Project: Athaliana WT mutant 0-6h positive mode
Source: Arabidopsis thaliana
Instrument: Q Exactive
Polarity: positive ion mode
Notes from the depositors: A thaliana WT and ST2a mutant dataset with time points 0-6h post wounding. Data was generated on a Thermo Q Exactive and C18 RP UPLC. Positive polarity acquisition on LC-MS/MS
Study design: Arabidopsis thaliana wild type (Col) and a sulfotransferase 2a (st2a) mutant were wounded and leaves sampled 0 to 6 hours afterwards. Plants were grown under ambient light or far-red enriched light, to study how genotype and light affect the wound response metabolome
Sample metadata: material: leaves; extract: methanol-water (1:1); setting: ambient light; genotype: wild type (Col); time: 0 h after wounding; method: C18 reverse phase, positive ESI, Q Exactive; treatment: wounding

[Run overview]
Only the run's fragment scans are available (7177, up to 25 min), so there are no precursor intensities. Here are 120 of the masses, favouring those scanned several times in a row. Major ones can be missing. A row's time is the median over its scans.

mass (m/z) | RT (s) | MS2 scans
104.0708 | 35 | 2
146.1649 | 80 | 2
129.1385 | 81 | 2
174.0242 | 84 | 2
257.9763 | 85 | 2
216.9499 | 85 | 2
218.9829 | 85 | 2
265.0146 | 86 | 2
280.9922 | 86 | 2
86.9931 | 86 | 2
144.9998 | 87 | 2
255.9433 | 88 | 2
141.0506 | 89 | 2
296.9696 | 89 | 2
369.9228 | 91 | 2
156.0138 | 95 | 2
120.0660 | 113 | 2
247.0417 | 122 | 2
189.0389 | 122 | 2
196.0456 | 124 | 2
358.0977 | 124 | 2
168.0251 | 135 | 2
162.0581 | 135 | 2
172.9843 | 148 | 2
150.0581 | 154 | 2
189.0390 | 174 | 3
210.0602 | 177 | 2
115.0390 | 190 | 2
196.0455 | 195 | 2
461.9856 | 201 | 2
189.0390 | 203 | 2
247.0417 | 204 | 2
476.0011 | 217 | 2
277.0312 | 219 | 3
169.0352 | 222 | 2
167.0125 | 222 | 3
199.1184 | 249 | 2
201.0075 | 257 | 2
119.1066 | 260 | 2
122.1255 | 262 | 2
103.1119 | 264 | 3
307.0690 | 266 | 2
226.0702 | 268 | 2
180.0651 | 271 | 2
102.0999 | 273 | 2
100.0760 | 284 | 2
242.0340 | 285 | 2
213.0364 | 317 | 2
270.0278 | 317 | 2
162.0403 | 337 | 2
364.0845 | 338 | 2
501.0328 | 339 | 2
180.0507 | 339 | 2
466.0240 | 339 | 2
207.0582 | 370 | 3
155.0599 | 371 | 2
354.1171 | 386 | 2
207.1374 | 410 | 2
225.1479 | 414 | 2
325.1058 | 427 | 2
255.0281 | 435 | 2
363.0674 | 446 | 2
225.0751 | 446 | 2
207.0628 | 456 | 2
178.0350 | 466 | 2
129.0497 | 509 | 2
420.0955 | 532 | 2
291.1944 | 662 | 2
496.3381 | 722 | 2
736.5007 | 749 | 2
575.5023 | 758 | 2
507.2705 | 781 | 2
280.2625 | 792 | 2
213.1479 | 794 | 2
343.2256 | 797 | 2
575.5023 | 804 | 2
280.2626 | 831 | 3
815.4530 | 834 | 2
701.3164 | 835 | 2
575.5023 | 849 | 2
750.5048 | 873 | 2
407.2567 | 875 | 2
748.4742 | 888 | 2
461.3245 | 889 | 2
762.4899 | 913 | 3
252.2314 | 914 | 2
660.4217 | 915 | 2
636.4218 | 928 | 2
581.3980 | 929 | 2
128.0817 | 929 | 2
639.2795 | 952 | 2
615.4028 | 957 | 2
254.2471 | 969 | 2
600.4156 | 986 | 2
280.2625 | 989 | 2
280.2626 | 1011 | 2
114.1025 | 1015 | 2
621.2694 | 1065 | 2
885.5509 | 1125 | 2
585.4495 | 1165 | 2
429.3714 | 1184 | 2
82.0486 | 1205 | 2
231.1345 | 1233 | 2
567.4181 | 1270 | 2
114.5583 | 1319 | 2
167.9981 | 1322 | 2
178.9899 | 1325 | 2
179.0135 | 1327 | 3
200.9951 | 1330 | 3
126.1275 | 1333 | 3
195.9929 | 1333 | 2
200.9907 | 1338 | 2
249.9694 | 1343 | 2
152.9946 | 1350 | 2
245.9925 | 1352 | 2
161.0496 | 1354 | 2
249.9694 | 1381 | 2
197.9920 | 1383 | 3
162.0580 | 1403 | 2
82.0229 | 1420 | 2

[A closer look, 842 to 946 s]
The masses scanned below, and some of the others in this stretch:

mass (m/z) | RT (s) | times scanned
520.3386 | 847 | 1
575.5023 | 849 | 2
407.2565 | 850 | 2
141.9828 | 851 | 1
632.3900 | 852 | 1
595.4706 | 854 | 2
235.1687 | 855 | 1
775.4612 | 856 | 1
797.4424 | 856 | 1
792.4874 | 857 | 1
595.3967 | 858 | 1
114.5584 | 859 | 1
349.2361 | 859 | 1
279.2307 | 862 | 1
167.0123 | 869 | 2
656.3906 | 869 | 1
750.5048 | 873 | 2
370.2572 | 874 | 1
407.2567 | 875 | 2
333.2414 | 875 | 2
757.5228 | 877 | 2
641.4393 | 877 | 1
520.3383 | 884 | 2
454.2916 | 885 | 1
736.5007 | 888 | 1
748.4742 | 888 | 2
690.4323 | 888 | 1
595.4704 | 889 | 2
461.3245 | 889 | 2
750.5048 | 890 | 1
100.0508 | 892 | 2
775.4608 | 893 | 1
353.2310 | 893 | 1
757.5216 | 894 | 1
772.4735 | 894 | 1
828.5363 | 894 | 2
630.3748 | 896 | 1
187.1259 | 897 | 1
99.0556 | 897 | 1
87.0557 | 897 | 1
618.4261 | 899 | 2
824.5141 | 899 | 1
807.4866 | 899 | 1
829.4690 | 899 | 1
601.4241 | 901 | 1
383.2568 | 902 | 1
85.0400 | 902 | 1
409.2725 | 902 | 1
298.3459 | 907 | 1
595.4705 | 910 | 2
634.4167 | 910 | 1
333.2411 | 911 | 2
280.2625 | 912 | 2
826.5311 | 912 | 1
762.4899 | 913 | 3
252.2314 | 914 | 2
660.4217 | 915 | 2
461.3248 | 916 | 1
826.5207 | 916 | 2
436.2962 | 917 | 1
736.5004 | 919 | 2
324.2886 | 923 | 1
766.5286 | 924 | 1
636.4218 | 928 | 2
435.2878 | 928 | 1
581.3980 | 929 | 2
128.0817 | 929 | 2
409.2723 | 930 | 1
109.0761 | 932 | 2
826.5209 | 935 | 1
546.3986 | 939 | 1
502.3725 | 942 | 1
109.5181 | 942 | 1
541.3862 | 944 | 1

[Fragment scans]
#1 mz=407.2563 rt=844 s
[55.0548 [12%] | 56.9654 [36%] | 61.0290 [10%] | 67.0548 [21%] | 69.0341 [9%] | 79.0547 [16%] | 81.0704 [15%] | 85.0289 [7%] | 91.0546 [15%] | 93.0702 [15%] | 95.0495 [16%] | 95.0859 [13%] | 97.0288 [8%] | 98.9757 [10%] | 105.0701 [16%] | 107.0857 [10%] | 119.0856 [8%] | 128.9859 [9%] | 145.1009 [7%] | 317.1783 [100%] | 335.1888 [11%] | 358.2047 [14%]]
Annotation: Small ions: 145.1009 C11H13+, 119.0856 C9H11+, 107.0857 C8H11+, 105.0701 C8H9+, 97.0288 C5H5O2+, 95.0859 C7H11+, 95.0495 C6H7O+, 93.0702 C7H9+, 91.0546 C7H7+, 85.0289 C4H5O2+, 81.0704 C6H9+, 79.0547 C6H7+, 69.0341 C4H5O+, 67.0548 C5H7+, 61.0290 C2H5O2+, 55.0548 C4H7+. Possible markers: 91.0546 (benzyl or tropylium). Formula: undetermined. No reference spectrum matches.

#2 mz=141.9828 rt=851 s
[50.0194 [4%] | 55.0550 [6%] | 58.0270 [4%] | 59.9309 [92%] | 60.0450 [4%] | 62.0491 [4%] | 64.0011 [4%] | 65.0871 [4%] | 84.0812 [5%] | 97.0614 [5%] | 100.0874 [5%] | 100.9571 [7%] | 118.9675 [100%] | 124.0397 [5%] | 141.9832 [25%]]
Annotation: Formula: undetermined. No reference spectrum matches.

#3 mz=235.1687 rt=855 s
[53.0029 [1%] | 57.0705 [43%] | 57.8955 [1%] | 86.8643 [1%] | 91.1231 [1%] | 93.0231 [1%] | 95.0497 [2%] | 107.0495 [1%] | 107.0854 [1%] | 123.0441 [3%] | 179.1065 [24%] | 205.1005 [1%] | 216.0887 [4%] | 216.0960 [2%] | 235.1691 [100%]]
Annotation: [M+H]+ of C15H22O2; best candidate, uncertain: 3,5-Ditert-butyl-4-hydroxybenzaldehyde, CC(C)(C)c1cc(C=O)cc(C(C)(C)C)c1O. (p = 0.60).
Peaks:
- m/z 57.0705 C4H9+ loss of C11H14O2
- m/z 95.0497 C6H7O+ loss of C9H16O
- m/z 123.0441 C7H7O2+ loss of C8H16
- m/z 179.1065 C11H15O2+ loss of C4H8
- m/z 235.1691 C15H23O2+ precursor
Ranked candidates for C15H22O2 [M+H]+:
- 3,5-Ditert-butyl-4-hydroxybenzaldehyde, CC(C)(C)c1cc(C=O)cc(C(C)(C)C)c1O: 0.60
- 3,5-Di-tert-butylsalicylaldehyde, CC(C)(C)c1cc(C=O)c(O)c(C(C)(C)C)c1: 0.06
- none of these: 0.34

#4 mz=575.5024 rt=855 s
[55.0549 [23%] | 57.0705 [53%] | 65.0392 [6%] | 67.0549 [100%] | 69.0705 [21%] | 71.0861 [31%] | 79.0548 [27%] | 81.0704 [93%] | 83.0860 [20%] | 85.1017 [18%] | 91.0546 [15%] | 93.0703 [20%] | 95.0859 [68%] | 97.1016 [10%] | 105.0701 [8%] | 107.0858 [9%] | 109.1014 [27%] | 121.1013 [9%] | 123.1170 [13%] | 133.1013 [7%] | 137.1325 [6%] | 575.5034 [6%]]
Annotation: The ion is C37H67O4+. (p = 1.00). Likely class: Glycerolipids.
Peaks:
- m/z 55.0549 C4H7+
- m/z 57.0705 C4H9+
- m/z 65.0392 C5H5+
- m/z 67.0549 C5H7+
- m/z 69.0705 C5H9+
- m/z 71.0861 C5H11+
- m/z 79.0548 C6H7+
- m/z 81.0704 C6H9+
- m/z 83.0860 C6H11+
- m/z 85.1017 C6H13+
- m/z 91.0546 C7H7+
- m/z 93.0703 C7H9+
- m/z 95.0859 C7H11+
- m/z 97.1016 C7H13+
- m/z 105.0701 C8H9+
- m/z 107.0858 C8H11+
- m/z 109.1014 C8H13+
- m/z 121.1013 C9H13+
- m/z 123.1170 C9H15+
- m/z 133.1013 C10H13+
- m/z 137.1325 C10H17+
- m/z 575.5034 C37H67O4+ precursor

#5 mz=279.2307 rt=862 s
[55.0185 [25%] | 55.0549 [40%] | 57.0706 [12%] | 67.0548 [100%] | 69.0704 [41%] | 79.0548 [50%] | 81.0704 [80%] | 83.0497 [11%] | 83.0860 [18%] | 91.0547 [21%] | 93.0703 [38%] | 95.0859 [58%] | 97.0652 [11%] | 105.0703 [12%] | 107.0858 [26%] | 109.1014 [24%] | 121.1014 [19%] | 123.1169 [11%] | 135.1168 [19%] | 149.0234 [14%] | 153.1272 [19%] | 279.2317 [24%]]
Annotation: The ion is C18H31O2+. (p = 1.00).
Peaks:
- m/z 55.0185 C3H3O+
- m/z 55.0549 C4H7+
- m/z 57.0706 C4H9+
- m/z 67.0548 C5H7+
- m/z 69.0704 C5H9+
- m/z 79.0548 C6H7+
- m/z 81.0704 C6H9+ loss of C12H22O2
- m/z 83.0497 C5H7O+ loss of C13H24O
- m/z 83.0860 C6H11+ loss of C12H20O2
- m/z 91.0547 C7H7+ loss of C11H24O2
- m/z 93.0703 C7H9+ loss of C11H22O2
- m/z 95.0859 C7H11+ loss of C11H20O2
- m/z 97.0652 C6H9O+ loss of C12H22O
- m/z 105.0703 C8H9+ loss of C10H22O2
- m/z 107.0858 C8H11+ loss of C10H20O2
- m/z 109.1014 C8H13+ loss of C10H18O2
- m/z 121.1014 C9H13+ loss of C9H18O2
- m/z 123.1169 C9H15+ loss of C9H16O2
- m/z 135.1168 C10H15+ loss of C8H16O2
- m/z 153.1272 C10H17O+ loss of C8H14O
- m/z 279.2317 C18H31O2+ precursor

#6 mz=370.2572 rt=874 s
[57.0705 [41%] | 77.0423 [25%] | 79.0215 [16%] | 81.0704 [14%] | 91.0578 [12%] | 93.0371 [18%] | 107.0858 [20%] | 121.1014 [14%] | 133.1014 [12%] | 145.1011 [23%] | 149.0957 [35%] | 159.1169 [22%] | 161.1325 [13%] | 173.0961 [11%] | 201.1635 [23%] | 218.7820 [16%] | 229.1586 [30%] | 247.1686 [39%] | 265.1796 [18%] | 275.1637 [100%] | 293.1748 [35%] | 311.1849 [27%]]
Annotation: The ion is C20H36NO5+. (p = 0.91).
Peaks:
- m/z 57.0705 C4H9+
- m/z 81.0704 C6H9+
- m/z 107.0858 C8H11+
- m/z 121.1014 C9H13+
- m/z 133.1014 C10H13+
- m/z 145.1011 C11H13+
- m/z 149.0957 C10H13O+
- m/z 159.1169 C12H15+
- m/z 161.1325 C12H17+
- m/z 173.0961 C12H13O+
- m/z 201.1635 C15H21+
- m/z 265.1796 C16H25O3+ loss of C4H11NO2
- m/z 275.1637 C17H23O3+
- m/z 293.1748 C17H25O4+
- m/z 311.1849 C17H27O5+ loss of C3H9N

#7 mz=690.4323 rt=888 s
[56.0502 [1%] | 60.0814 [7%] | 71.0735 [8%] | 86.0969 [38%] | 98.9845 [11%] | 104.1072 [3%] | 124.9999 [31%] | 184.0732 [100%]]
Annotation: Candidate ion formulas, none certain: C35H65NO10P+, score 0.67. If right, neutral C35H64NO10P, [M+H]+. If C35H65NO10P+: assigned product ions: 184.0732 C5H15NO4P+, 124.9999 C2H6O4P+, 98.9845 H4O4P+, 86.0969 C5H12N+, 60.0814 C3H10N+. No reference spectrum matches.

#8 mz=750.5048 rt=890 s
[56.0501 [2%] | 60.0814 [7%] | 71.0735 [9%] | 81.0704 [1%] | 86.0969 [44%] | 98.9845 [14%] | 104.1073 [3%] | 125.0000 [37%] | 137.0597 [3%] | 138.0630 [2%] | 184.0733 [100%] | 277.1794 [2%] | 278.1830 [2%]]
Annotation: PC 34:6, C42H72NO8P, [M+H]+; phosphatidylcholine by its class-specific fragments.
Peaks:
- m/z 60.0814 C3H10N+
- m/z 86.0969 C5H12N+
- m/z 98.9845 H4O4P+
- m/z 125.0000 C2H6O4P+
- m/z 184.0733 C5H15NO4P+

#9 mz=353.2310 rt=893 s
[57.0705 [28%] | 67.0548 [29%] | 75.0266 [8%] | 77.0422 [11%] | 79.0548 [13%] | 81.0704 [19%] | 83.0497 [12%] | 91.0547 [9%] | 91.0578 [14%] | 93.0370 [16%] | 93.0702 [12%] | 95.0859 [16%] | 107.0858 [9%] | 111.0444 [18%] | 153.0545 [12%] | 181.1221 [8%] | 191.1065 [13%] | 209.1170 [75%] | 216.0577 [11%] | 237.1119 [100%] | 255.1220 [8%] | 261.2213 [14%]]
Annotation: Likely formula C20H32O5 ([M+H]+, ion C20H33O5+). (p = 0.79).
Peaks:
- m/z 57.0705 C4H9+
- m/z 67.0548 C5H7+
- m/z 79.0548 C6H7+
- m/z 81.0704 C6H9+
- m/z 83.0497 C5H7O+
- m/z 91.0547 C7H7+
- m/z 93.0702 C7H9+
- m/z 95.0859 C7H11+
- m/z 107.0858 C8H11+
- m/z 111.0444 C6H7O2+
- m/z 153.0545 C8H9O3+
- m/z 181.1221 C11H17O2+ loss of C9H16O3
- m/z 191.1065 C12H15O2+ loss of C8H18O3
- m/z 209.1170 C12H17O3+ loss of C8H16O2
- m/z 237.1119 C13H17O4+ loss of C7H16O
- m/z 261.2213 C18H29O+ loss of C2H4O4

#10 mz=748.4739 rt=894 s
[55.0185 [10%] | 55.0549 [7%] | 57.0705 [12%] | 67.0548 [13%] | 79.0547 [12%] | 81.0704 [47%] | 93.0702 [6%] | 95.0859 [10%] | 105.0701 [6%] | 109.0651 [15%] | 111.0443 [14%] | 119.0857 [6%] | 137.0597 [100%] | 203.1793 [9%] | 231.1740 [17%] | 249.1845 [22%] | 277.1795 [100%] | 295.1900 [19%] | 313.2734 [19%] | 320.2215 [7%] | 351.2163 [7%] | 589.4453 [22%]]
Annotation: Best ion formula, uncertain: C38H71NO11P+. (p = 0.52).
Peaks:
- m/z 55.0185 C3H3O+
- m/z 55.0549 C4H7+
- m/z 57.0705 C4H9+
- m/z 67.0548 C5H7+
- m/z 79.0547 C6H7+
- m/z 81.0704 C6H9+
- m/z 93.0702 C7H9+
- m/z 95.0859 C7H11+
- m/z 105.0701 C8H9+
- m/z 109.0651 C7H9O+
- m/z 111.0443 C6H7O2+
- m/z 119.0857 C9H11+
- m/z 137.0597 C8H9O2+
- m/z 203.1793 C15H23+
- m/z 231.1740 C16H23O+
- m/z 249.1845 C16H25O2+
- m/z 277.1795 C17H25O3+
- m/z 295.1900 C17H27O4+
- m/z 313.2734 C19H37O3+
- m/z 320.2215 C19H30NO3+
- m/z 351.2163 C20H31O5+
- m/z 589.4453 C36H61O6+

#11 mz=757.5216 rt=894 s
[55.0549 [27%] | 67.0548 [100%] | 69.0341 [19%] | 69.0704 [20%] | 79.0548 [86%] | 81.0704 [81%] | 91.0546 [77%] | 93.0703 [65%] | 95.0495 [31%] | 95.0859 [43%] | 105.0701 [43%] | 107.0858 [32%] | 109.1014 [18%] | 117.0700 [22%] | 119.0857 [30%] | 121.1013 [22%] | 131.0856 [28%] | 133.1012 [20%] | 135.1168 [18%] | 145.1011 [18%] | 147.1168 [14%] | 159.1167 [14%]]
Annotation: Small ions: 159.1167 C12H15+, 147.1168 C11H15+, 145.1011 C11H13+, 135.1168 C10H15+, 133.1012 C10H13+, 131.0856 C10H11+, 121.1013 C9H13+, 119.0857 C9H11+, 117.0700 C9H9+, 109.1014 C8H13+, 107.0858 C8H11+, 105.0701 C8H9+, 95.0859 C7H11+, 95.0495 C6H7O+, 93.0703 C7H9+, 91.0546 C7H7+, 81.0704 C6H9+, 79.0548 C6H7+, 69.0704 C5H9+, 69.0341 C4H5O+, 67.0548 C5H7+, 55.0549 C4H7+. Possible markers: 91.0546 (benzyl or tropylium). Candidate ion formulas, none certain: C45H73O9+, score 0.47. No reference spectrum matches.

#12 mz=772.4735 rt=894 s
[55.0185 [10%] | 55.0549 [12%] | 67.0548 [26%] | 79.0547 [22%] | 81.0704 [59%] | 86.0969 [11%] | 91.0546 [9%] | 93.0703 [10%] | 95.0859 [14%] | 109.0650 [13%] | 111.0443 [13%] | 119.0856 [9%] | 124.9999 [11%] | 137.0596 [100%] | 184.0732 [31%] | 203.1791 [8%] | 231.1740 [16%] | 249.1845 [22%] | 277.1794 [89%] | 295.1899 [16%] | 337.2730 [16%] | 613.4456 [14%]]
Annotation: Small ions: 119.0856 C9H11+, 111.0443 C6H7O2+, 109.0650 C7H9O+, 95.0859 C7H11+, 93.0703 C7H9+, 91.0546 C7H7+, 86.0969 C5H12N+, 81.0704 C6H9+, 79.0547 C6H7+, 67.0548 C5H7+, 55.0549 C4H7+, 55.0185 C3H3O+. Formula: undetermined. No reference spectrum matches.

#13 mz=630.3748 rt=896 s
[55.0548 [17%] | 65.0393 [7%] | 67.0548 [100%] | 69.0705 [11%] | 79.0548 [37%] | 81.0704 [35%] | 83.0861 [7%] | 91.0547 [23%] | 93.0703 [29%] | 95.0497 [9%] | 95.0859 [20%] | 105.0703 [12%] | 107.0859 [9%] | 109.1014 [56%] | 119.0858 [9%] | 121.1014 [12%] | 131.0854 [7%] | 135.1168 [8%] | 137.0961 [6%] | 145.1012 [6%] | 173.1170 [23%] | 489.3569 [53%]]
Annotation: Neutral losses: C2H8NO4P to 489.3569. Candidate ion formulas, none certain: C32H57NO9P+, score 0.57. If right, neutral C32H56NO9P, [M+H]+. If C32H57NO9P+: assigned ions: 489.3569 C30H49O5+, 173.1170 C9H17O3+, 145.1012 C11H13+, 137.0961 C9H13O+, 135.1168 C10H15+, 131.0854 C10H11+, 121.1014 C9H13+, 119.0858 C9H11+, 109.1014 C8H13+, 107.0859 C8H11+, 105.0703 C8H9+, 95.0859 C7H11+, 95.0497 C6H7O+, 93.0703 C7H9+, 91.0547 C7H7+, 83.0861 C6H11+, 81.0704 C6H9+, 79.0548 C6H7+, 69.0705 C5H9+, 67.0548 C5H7+, 65.0393 C5H5+, 55.0548 C4H7+. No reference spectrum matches.

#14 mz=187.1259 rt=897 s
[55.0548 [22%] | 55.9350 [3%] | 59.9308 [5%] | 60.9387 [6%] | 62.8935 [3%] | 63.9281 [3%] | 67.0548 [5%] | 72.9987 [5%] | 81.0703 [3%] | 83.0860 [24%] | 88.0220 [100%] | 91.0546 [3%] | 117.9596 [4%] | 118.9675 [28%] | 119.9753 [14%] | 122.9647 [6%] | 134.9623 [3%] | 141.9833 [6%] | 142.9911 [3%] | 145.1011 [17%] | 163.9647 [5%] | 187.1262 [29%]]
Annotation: [M+H]+ of C9H18N2S; a weak lead is 3-cyclohexyl-1,1-dimethylthiourea, CN(C)C(=S)NC1CCCCC1 or something close to it. (p = 0.52).
Peaks:
- m/z 55.0548 C4H7+ loss of C5H12N2S
- m/z 67.0548 C5H7+ loss of C4H12N2S
- m/z 83.0860 C6H11+ loss of C3H8N2S
- m/z 88.0220 C3H6NS+ loss of C6H13N
- m/z 187.1262 C9H19N2S+ precursor
Ranked candidates for C9H18N2S [M+H]+:
- 3-cyclohexyl-1,1-dimethylthiourea, CN(C)C(=S)NC1CCCCC1: 0.46
- none of these: 0.54

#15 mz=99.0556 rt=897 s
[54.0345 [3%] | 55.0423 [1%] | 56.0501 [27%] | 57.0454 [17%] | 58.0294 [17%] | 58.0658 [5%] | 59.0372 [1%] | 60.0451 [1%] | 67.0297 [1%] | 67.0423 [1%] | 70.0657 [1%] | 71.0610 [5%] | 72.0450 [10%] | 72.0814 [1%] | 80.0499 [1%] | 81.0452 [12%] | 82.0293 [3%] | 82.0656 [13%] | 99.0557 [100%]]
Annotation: Best ion formula, uncertain: C4H7N2O+. (p = 0.80).
Peaks:
- m/z 54.0345 C3H4N+ loss of CH3NO
- m/z 56.0501 C3H6N+ loss of HNCO
- m/z 57.0454 C2H5N2+ loss of C2H2O
- m/z 58.0294 C2H4NO+ loss of C2H3N
- m/z 71.0610 C3H7N2+ loss of CO
- m/z 72.0450 C3H6NO+ loss of HCN
- m/z 81.0452 C4H5N2+ loss of H2O
- m/z 82.0293 C4H4NO+ loss of NH3
- m/z 99.0557 C4H7N2O+ precursor

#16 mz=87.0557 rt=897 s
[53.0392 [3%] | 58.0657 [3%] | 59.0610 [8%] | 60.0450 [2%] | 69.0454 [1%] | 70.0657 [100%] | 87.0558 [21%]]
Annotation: Small ions: 59.0610 C2H7N2+. Formula: undetermined. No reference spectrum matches.

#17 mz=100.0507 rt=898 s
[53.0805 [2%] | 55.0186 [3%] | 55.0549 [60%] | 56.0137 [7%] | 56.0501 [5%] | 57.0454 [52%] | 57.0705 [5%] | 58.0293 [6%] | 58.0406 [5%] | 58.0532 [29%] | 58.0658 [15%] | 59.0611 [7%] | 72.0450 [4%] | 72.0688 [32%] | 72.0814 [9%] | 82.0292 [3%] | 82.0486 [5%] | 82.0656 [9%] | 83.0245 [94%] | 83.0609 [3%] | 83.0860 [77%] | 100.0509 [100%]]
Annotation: Best ion formula, uncertain: C3H6N3O+.

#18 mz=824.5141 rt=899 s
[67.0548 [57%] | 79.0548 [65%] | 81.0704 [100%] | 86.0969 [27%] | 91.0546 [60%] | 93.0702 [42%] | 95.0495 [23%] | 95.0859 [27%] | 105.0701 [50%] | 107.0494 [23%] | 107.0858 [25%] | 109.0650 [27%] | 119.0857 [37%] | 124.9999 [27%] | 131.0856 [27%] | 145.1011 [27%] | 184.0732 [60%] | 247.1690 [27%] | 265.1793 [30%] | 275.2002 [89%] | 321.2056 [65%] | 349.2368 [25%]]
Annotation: Small ions: 145.1011 C11H13+, 131.0856 C10H11+, 119.0857 C9H11+, 109.0650 C7H9O+, 107.0858 C8H11+, 107.0494 C7H7O+, 105.0701 C8H9+, 95.0859 C7H11+, 95.0495 C6H7O+, 93.0702 C7H9+, 91.0546 C7H7+, 86.0969 C5H12N+, 81.0704 C6H9+, 79.0548 C6H7+, 67.0548 C5H7+. Possible markers: 91.0546 (benzyl or tropylium). Formula: undetermined. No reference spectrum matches.

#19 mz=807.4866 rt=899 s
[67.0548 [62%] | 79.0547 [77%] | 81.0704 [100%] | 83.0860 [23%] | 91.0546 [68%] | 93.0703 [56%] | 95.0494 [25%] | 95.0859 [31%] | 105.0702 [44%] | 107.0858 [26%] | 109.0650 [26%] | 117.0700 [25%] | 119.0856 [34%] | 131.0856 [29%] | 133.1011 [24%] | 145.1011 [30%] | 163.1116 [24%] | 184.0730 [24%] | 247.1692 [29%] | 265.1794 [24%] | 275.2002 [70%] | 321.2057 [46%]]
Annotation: Best ion formula, uncertain: C44H71O13+. This ion alone may not settle the call. (p = 0.70).
Peaks:
- m/z 67.0548 C5H7+
- m/z 79.0547 C6H7+
- m/z 81.0704 C6H9+
- m/z 83.0860 C6H11+
- m/z 91.0546 C7H7+
- m/z 93.0703 C7H9+
- m/z 95.0494 C6H7O+
- m/z 95.0859 C7H11+
- m/z 105.0702 C8H9+
- m/z 107.0858 C8H11+
- m/z 109.0650 C7H9O+
- m/z 117.0700 C9H9+
- m/z 119.0856 C9H11+
- m/z 131.0856 C10H11+
- m/z 133.1011 C10H13+
- m/z 145.1011 C11H13+
- m/z 163.1116 C11H15O+
- m/z 247.1692 C16H23O2+
- m/z 265.1794 C16H25O3+
- m/z 275.2002 C18H27O2+
- m/z 321.2057 C19H29O4+

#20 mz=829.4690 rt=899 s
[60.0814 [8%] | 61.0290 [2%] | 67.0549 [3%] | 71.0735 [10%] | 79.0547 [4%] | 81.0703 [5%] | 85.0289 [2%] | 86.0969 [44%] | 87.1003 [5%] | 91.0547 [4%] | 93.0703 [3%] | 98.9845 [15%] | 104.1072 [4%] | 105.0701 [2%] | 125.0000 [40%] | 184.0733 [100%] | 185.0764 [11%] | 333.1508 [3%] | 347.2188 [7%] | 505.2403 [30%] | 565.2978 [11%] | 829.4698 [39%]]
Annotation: Small ions: 86.0969 C5H12N+, 60.0814 C3H10N+. Formula: undetermined. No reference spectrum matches.

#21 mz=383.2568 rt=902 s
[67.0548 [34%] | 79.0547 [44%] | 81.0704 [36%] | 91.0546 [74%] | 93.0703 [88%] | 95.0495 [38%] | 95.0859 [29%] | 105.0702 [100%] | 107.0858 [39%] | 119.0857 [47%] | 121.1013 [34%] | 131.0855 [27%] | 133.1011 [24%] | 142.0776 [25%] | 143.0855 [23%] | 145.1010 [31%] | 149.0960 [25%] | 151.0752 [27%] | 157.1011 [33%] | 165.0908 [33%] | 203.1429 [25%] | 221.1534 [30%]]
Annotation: Likely formula C25H34O3 ([M+H]+, ion C25H35O3+). (p = 0.74). Likely class: Prenol lipids.
Peaks:
- m/z 67.0548 C5H7+
- m/z 79.0547 C6H7+
- m/z 81.0704 C6H9+
- m/z 91.0546 C7H7+
- m/z 93.0703 C7H9+
- m/z 95.0495 C6H7O+
- m/z 95.0859 C7H11+
- m/z 105.0702 C8H9+
- m/z 107.0858 C8H11+
- m/z 119.0857 C9H11+
- m/z 121.1013 C9H13+
- m/z 131.0855 C10H11+
- m/z 133.1011 C10H13+
- m/z 142.0776 C11H10+•
- m/z 143.0855 C11H11+
- m/z 145.1010 C11H13+
- m/z 149.0960 C10H13O+
- m/z 151.0752 C9H11O2+
- m/z 157.1011 C12H13+
- m/z 165.0908 C10H13O2+
- m/z 203.1429 C14H19O+ loss of C11H16O2
- m/z 221.1534 C14H21O2+ loss of C11H14O
Ranked candidates for C25H34O3 [M+H]+:
- 5,6-epoxy-3-hydroxy-5,6-dihydro-12'-apo-beta-caroten-12'-al, CC(C=O)=CC=CC=C(C)C=CC=C(C)C=CC12OC1(C)CC(O)CC2(C)C: 0.16
- CC(C=O)=CC=CC=C(C)C=CC=C(C)C=C=C1C(C)(C)CC(O)CC1(C)O: 0.04
- CC(C=CC=C(C)C=CC1=C(C)C(=O)C(O)CC1(C)C)=CC=CC=C(C)CO (in silico): 0.03
- none of these: 0.77

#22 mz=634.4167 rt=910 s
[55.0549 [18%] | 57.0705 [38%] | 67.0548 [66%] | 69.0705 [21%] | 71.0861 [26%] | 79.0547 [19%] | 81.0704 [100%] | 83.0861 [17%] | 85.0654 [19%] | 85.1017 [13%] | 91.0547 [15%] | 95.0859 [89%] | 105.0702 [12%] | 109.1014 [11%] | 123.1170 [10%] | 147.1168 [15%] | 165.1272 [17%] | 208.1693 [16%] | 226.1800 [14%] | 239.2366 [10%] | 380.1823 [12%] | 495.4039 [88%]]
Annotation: Small ions: 147.1168 C11H15+, 123.1170 C9H15+, 109.1014 C8H13+, 105.0702 C8H9+, 95.0859 C7H11+, 91.0547 C7H7+, 85.1017 C6H13+, 85.0654 C5H9O+, 83.0861 C6H11+, 81.0704 C6H9+, 79.0547 C6H7+, 71.0861 C5H11+, 69.0705 C5H9+, 67.0548 C5H7+, 57.0705 C4H9+, 55.0549 C4H7+. Candidate ion formulas, none certain: C32H60NO11+, score 0.17. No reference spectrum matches.

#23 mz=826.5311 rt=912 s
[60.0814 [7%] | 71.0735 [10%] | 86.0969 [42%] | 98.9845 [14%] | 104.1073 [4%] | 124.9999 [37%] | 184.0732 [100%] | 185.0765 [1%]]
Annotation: Small ions: 86.0969 C5H12N+, 60.0814 C3H10N+. Formula: undetermined. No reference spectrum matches.

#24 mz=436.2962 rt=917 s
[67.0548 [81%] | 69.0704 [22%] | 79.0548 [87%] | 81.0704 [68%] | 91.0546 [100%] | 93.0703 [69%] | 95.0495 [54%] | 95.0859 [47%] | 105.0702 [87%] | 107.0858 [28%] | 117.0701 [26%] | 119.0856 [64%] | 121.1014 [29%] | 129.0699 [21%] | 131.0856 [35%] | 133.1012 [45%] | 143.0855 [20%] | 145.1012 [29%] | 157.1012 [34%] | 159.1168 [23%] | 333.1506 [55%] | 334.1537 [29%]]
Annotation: Small ions: 159.1168 C12H15+, 157.1012 C12H13+, 145.1012 C11H13+, 143.0855 C11H11+, 133.1012 C10H13+, 131.0856 C10H11+, 129.0699 C10H9+, 121.1014 C9H13+, 119.0856 C9H11+, 117.0701 C9H9+, 107.0858 C8H11+, 105.0702 C8H9+, 95.0859 C7H11+, 95.0495 C6H7O+, 93.0703 C7H9+, 91.0546 C7H7+, 81.0704 C6H9+, 79.0548 C6H7+, 69.0704 C5H9+, 67.0548 C5H7+. Possible markers: 91.0546 (benzyl or tropylium). Candidate ion formulas, none certain: C25H43NO3P+, score 0.11. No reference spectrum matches.

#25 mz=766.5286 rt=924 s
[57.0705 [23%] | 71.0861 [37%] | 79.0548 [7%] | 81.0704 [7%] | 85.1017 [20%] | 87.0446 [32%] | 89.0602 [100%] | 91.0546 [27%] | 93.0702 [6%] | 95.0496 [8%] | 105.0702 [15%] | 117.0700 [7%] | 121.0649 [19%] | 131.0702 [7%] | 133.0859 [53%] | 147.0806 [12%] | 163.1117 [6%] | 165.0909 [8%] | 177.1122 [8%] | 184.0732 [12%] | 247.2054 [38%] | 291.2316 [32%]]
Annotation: [M+NH4]+ of C39H72O13; a weak lead is CCCCCCCCCc1ccc(OCCOCCOCCOCCOCCOCCOCCOCCOCCOCCOCCOCCO)cc1 or something close to it. (p = 0.52).
Peaks:
- m/z 57.0705 C4H9+
- m/z 71.0861 C5H11+
- m/z 79.0548 C6H7+
- m/z 81.0704 C6H9+
- m/z 85.1017 C6H13+
- m/z 87.0446 C4H7O2+
- m/z 89.0602 C4H9O2+
- m/z 91.0546 C7H7+
- m/z 93.0702 C7H9+
- m/z 95.0496 C6H7O+
- m/z 105.0702 C8H9+
- m/z 117.0700 C9H9+
- m/z 121.0649 C8H9O+
- m/z 131.0702 C6H11O3+
- m/z 133.0859 C6H13O3+
- m/z 147.0806 C10H11O+
- m/z 163.1117 C11H15O+
- m/z 165.0909 C10H13O2+
- m/z 177.1122 C8H17O4+
- m/z 247.2054 C17H27O+
- m/z 291.2316 C19H31O2+
Ranked candidates for C39H72O13 [M+NH4]+:
- CCCCCCCCCc1ccc(OCCOCCOCCOCCOCCOCCOCCOCCOCCOCCOCCOCCO)cc1: 0.32
- CCCCCCC(C)(C)c1ccc(OCCOCCOCCOCCOCCOCCOCCOCCOCCOCCOCCOCCO)cc1: 0.04
- none of these: 0.64

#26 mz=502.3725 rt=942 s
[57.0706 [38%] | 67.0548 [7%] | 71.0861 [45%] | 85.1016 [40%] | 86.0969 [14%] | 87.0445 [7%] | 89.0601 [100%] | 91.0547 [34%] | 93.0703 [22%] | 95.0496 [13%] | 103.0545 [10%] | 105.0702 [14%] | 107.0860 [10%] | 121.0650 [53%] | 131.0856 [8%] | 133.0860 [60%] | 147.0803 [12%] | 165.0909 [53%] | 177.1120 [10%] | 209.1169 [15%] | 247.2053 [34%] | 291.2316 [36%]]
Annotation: Likely formula C27H48O7 ([M+NH4]+, ion C27H52NO7+). (p = 0.92). Likely class: Benzene and substituted derivatives.
Peaks:
- m/z 57.0706 C4H9+
- m/z 67.0548 C5H7+
- m/z 71.0861 C5H11+
- m/z 85.1016 C6H13+
- m/z 87.0445 C4H7O2+
- m/z 91.0547 C7H7+
- m/z 93.0703 C7H9+
- m/z 95.0496 C6H7O+
- m/z 103.0545 C8H7+
- m/z 105.0702 C8H9+
- m/z 107.0860 C8H11+
- m/z 121.0650 C8H9O+
- m/z 131.0856 C10H11+
- m/z 147.0803 C10H11O+
- m/z 165.0909 C10H13O2+
- m/z 209.1169 C12H17O3+
- m/z 247.2053 C17H27O+
Ranked candidates for C27H48O7 [M+NH4]+:
- CCCCCCC(C)(C)c1ccc(OCCOCCOCCOCCOCCOCCO)cc1: 0.21
- CCCCCCCCCc1ccc(OCCOCCOCCOCCOCCOCCO)cc1: 0.14
- none of these: 0.65

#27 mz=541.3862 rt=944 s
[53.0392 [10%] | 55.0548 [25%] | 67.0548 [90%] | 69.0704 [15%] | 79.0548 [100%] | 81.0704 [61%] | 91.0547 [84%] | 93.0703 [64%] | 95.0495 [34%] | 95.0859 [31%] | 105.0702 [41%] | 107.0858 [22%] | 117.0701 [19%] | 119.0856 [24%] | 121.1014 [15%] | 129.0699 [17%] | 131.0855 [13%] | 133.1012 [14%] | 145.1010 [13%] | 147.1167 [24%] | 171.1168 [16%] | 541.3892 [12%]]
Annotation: Best ion formula, uncertain: C34H53O5+.
Peaks:
- m/z 53.0392 C4H5+
- m/z 55.0548 C4H7+
- m/z 67.0548 C5H7+
- m/z 69.0704 C5H9+
- m/z 79.0548 C6H7+
- m/z 81.0704 C6H9+
- m/z 91.0547 C7H7+
- m/z 93.0703 C7H9+
- m/z 95.0495 C6H7O+
- m/z 95.0859 C7H11+
- m/z 105.0702 C8H9+
- m/z 107.0858 C8H11+
- m/z 117.0701 C9H9+
- m/z 119.0856 C9H11+
- m/z 121.1014 C9H13+
- m/z 129.0699 C10H9+
- m/z 131.0855 C10H11+
- m/z 133.1012 C10H13+
- m/z 145.1010 C11H13+
- m/z 147.1167 C11H15+
- m/z 171.1168 C13H15+
- m/z 541.3892 C34H53O5+ precursor

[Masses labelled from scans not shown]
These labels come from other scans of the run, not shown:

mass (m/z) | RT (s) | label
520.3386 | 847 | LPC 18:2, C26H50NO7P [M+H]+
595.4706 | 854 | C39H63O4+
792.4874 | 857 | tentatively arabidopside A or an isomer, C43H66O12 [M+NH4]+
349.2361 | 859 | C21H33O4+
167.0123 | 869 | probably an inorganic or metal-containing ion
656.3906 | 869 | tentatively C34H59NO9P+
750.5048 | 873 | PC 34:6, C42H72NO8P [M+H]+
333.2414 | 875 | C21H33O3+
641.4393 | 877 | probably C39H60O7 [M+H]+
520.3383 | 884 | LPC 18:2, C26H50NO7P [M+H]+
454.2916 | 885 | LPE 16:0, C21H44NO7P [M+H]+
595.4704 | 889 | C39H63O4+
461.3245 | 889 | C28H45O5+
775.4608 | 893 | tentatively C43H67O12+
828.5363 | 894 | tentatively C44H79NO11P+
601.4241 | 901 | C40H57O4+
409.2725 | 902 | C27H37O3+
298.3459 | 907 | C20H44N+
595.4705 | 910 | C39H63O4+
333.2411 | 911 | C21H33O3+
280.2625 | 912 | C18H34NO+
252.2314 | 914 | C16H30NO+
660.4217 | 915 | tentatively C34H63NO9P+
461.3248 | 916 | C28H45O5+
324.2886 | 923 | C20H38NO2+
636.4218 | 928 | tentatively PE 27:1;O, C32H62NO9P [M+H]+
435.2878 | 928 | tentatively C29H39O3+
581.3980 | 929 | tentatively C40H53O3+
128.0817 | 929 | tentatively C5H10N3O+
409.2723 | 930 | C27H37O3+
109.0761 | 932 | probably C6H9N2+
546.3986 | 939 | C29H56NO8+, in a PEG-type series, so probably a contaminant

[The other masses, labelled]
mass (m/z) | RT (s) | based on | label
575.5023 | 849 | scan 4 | C37H67O4+
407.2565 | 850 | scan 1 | unlabelled
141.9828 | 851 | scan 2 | unlabelled
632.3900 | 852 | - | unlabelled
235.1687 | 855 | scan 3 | tentatively 3,5-Ditert-butyl-4-hydroxybenzaldehyde, C15H22O2 [M+H]+, usually a lab contaminant
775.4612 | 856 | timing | probably [M+H]+ of the molecule that gives 792.4874 (tentatively arabidopside A or an isomer)
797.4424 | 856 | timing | probably [M+Na]+ of the molecule that gives 792.4874 (tentatively arabidopside A or an isomer)
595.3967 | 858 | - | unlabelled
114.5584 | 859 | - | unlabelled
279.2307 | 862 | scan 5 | C18H31O2+
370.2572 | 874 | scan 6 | C20H36NO5+
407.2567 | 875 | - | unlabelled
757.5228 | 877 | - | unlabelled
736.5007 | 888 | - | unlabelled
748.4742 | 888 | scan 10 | tentatively C38H71NO11P+
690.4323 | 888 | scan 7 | unlabelled
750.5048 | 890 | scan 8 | PC 34:6, C42H72NO8P [M+H]+
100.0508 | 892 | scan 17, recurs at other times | tentatively C3H6N3O+ (perhaps background, or a peak's tail)
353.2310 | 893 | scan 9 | probably C20H32O5 [M+H]+
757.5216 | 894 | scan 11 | unlabelled
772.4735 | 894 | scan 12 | unlabelled
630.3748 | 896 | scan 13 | unlabelled
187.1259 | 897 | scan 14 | tentatively 3-cyclohexyl-1,1-dimethylthiourea or an isomer, C9H18N2S [M+H]+
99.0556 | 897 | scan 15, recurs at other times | tentatively C4H7N2O+ (perhaps background, or a peak's tail)
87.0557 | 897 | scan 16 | unlabelled
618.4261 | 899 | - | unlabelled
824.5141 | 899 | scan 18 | unlabelled
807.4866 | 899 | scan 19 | tentatively C44H71O13+
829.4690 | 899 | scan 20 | unlabelled
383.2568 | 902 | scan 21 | probably C25H34O3 [M+H]+
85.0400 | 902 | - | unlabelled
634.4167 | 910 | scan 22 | unlabelled
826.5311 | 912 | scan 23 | unlabelled
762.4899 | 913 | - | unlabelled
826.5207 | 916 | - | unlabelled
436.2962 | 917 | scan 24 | unlabelled
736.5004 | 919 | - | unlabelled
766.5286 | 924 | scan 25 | tentatively CCCCCCCCCc1ccc(OCCOCCOCCOCCOCCOCCOCCOCCOCCOCCOCCOCCO)cc1 or an isomer, C39H72O13 [M+NH4]+, usually a lab contaminant
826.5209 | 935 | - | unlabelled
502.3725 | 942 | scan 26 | probably C27H48O7 [M+NH4]+, in a PEG-type series, so probably a contaminant
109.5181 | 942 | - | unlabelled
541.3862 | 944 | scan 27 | tentatively C34H53O5+

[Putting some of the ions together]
- At 857 s, 3 masses probably come from one molecule, tentatively arabidopside A or an isomer (C43H66O12): 792.4874 [M+NH4]+, 775.4612 [M+H]+ and 797.4424 [M+Na]+.